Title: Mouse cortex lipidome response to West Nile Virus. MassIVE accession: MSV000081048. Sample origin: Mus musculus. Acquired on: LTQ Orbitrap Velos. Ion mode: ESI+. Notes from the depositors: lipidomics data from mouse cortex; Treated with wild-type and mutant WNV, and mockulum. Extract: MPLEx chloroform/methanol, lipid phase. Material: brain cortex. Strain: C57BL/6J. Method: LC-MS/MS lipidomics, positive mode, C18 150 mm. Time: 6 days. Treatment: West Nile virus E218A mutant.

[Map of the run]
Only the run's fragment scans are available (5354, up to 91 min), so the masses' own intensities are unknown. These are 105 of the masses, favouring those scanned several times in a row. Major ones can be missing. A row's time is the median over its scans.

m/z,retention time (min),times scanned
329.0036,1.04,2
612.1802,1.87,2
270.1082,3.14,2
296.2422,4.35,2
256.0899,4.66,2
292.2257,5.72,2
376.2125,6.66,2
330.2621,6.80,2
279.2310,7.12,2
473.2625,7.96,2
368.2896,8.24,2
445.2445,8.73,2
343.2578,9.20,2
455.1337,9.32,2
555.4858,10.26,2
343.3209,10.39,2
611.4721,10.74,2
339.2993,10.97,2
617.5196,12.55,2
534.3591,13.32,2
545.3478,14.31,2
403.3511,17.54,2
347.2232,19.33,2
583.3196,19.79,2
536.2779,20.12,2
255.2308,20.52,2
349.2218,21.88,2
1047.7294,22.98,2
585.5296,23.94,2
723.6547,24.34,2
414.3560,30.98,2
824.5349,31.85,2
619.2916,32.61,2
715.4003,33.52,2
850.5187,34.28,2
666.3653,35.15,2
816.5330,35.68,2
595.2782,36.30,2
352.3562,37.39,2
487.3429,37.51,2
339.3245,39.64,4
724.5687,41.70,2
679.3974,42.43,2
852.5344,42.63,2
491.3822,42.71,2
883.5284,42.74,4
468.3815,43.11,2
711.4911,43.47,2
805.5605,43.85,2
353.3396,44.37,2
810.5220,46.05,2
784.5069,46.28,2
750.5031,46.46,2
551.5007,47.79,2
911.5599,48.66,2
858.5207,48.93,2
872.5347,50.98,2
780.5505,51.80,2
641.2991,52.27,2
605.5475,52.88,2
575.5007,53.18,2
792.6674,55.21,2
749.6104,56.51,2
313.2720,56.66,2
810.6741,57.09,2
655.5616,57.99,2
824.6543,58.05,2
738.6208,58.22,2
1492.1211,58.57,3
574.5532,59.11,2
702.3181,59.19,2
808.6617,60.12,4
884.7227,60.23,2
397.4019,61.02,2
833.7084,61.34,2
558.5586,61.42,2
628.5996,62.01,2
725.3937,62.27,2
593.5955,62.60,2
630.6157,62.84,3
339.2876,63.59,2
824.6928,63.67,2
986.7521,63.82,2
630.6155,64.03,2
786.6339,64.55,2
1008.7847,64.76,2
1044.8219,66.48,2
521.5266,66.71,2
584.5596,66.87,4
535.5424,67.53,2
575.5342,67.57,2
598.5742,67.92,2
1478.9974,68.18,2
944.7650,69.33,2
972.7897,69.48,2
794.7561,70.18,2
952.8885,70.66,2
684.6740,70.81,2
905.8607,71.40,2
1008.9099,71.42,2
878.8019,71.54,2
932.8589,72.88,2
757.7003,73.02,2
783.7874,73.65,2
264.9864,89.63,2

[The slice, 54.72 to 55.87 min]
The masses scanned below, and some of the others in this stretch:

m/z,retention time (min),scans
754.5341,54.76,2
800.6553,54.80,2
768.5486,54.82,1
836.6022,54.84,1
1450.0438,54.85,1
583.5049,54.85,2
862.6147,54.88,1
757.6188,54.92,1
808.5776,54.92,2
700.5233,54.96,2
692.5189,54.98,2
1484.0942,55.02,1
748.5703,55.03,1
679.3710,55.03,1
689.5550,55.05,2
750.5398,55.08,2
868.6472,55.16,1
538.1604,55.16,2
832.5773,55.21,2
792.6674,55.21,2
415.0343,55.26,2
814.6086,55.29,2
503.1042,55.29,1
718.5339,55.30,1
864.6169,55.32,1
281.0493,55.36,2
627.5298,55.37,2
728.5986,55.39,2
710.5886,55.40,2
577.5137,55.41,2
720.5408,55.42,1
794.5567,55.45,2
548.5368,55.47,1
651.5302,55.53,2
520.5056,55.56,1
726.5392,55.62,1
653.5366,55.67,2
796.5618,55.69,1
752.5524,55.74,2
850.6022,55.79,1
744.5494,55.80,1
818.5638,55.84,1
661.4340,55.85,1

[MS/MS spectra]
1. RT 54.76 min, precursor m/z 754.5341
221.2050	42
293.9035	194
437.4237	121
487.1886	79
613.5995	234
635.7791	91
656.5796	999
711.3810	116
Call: Composition C42H77NO8P+; not identified further. A better scan would help confirm this. Some main peaks are unassigned, so the spectrum may be mixed.

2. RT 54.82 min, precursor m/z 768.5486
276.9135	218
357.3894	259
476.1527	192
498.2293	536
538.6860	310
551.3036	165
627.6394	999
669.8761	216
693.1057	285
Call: Tentative composition C43H79NO8P+. A better scan would help confirm this.

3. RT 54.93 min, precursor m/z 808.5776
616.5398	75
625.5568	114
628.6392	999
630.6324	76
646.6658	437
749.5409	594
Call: Tentatively the lipid PC 36:2 (C44H84NO8P, [M+Na]+). A better scan would help confirm this. Estimated probability 0.67.
Peaks:
625.5568 C42H73O3+
628.6392 C43H82NO+
749.5409 C42H79NaO7P+ loss of C2H5NO

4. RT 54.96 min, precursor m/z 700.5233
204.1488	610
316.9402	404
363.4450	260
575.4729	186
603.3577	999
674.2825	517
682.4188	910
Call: Composition C39H75NO7P+; not identified further. A better scan would help confirm this.

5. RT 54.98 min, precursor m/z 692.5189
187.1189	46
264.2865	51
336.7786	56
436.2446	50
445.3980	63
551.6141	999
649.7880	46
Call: Tentative composition C37H75NO8P+.

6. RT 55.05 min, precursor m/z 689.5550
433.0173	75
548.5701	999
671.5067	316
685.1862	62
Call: Composition C38H78N2O6P+; not identified further. A better scan would help confirm this.

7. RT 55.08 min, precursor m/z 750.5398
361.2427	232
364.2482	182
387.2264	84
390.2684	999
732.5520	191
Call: Tentative composition C43H77NO7P+. Estimated probability 0.83.
Peaks:
364.2482 C21H34NO4+

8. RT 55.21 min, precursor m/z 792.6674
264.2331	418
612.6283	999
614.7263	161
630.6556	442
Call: Tentative composition C48H90NO7+. Estimated probability 0.59.
Peaks:
612.6283 C39H82NO3+
630.6556 C43H84NO+

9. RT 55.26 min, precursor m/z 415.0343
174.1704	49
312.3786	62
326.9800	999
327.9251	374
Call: Reads as inorganic or metal-containing ion. Estimated probability 0.65.

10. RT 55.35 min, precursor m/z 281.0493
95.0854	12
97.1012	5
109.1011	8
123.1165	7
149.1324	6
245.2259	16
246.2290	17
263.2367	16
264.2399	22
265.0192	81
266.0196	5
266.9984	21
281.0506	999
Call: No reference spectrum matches. Formula: undetermined. Small ions: 95.0854 C7H11+.

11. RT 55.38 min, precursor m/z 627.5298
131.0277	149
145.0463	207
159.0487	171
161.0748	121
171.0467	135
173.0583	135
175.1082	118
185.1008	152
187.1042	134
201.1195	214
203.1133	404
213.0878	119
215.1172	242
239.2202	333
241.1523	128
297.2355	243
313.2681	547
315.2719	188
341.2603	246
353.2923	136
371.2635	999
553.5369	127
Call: Composition C41H71O4+; not identified further. A better scan would help confirm this. Some main peaks are unassigned, so the spectrum may be mixed.

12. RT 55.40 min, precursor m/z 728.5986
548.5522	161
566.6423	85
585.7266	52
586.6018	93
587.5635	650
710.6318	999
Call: Composition C42H82NO8+; not identified further. A better scan would help confirm this. Some main peaks are unassigned, so the spectrum may be mixed.

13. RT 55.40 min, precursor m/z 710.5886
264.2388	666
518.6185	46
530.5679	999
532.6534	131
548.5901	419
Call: Tentative composition C42H80NO7+. A better scan would help confirm this.

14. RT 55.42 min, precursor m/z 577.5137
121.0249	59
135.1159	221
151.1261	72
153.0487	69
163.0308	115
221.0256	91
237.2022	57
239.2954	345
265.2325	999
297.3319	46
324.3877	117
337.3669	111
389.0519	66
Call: Composition C37H69O4+; not identified further. A better scan would help confirm this.

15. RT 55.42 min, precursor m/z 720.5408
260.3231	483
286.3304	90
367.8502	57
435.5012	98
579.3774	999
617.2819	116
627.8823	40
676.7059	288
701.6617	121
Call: Tentative composition C39H77NO8P+. The selected precursor is its M+2 isotope peak.

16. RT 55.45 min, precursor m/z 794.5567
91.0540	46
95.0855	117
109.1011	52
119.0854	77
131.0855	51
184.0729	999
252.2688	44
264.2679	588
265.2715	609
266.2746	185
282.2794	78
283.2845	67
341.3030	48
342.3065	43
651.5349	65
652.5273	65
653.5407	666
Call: Tentative composition C45H79NO8P+. The selected precursor is its M+2 isotope peak. Estimated probability 0.75.

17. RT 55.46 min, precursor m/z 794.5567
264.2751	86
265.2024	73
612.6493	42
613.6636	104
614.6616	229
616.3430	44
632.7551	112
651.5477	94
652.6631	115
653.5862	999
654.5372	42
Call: Tentative composition C45H79NO8P+. Estimated probability 0.84. Likely class: Glycerophospholipids. The selected precursor is its M+2 isotope peak.

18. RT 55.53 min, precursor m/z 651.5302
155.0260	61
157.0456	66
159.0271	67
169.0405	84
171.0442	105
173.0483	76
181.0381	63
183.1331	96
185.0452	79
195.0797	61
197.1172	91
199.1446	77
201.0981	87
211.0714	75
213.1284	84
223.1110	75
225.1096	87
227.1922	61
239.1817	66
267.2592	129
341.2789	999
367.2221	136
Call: Composition C43H71O4+; not identified further. A better scan would help confirm this. Some main peaks are unassigned, so the spectrum may be mixed.

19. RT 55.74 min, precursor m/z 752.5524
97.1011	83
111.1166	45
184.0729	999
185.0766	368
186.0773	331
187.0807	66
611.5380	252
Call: Tentative composition C43H79NO7P+. Estimated probability 0.76.
Peaks:
97.1011 C7H13+
111.1166 C8H15+
184.0729 C5H15NO4P+
611.5380 C41H71O3+

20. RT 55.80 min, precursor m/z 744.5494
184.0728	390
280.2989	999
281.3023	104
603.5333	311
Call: Composition C41H79NO8P+; not identified further. Estimated probability 0.98. Likely class: Glycerophospholipids.
Peaks:
184.0728 C5H15NO4P+
280.2989 C19H38N+
603.5333 C39H71O4+

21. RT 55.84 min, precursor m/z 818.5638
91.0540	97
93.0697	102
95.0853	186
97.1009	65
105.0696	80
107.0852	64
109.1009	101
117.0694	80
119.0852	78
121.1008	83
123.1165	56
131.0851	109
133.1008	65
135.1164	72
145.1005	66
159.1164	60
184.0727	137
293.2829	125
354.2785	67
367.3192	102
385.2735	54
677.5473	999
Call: Composition C47H81NO8P+; not identified further.

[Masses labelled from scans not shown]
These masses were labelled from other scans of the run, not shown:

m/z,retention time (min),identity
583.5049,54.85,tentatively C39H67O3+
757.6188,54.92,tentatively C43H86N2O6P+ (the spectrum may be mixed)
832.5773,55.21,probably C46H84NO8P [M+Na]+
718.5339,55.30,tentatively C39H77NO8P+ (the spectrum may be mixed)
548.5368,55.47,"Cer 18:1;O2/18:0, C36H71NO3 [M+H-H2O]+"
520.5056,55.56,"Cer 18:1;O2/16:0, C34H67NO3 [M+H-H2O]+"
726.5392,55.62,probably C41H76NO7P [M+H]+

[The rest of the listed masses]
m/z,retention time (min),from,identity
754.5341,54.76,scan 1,probably C42H77NO8P+ (the spectrum may be mixed)
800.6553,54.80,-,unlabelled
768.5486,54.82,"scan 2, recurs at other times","tentatively C43H79NO8P+ (perhaps background, or a peak's tail)"
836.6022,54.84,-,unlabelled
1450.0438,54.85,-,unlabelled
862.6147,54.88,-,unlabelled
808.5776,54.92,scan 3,"tentatively PC 36:2, C44H84NO8P [M+Na]+"
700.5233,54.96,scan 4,probably C39H75NO7P+
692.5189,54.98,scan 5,tentatively C37H75NO8P+
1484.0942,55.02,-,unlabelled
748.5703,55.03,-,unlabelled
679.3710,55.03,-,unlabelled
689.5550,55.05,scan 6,probably C38H78N2O6P+
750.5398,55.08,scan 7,tentatively C43H77NO7P+
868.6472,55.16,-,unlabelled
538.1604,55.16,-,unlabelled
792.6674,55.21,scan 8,tentatively C48H90NO7+
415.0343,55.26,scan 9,probably an inorganic or metal-containing ion
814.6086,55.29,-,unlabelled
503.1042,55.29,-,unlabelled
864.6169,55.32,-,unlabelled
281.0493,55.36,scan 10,unlabelled
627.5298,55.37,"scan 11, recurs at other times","probably C41H71O4+ (the spectrum may be mixed) (perhaps background, or a peak's tail)"
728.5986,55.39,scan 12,probably C42H82NO8+ (the spectrum may be mixed)
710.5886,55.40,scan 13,tentatively C42H80NO7+
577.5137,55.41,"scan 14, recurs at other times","probably C37H69O4+ (perhaps background, or a peak's tail)"
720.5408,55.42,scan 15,perhaps an isotope peak of C39H77NO8P+
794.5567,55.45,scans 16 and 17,perhaps an isotope peak of C45H79NO8P+
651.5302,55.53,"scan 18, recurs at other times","probably C43H71O4+ (the spectrum may be mixed) (perhaps background, or a peak's tail)"
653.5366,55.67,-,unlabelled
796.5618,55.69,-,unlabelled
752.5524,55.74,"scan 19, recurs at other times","tentatively C43H79NO7P+ (perhaps background, or a peak's tail)"
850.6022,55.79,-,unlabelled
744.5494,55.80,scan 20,C41H79NO8P+
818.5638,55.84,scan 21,probably C47H81NO8P+
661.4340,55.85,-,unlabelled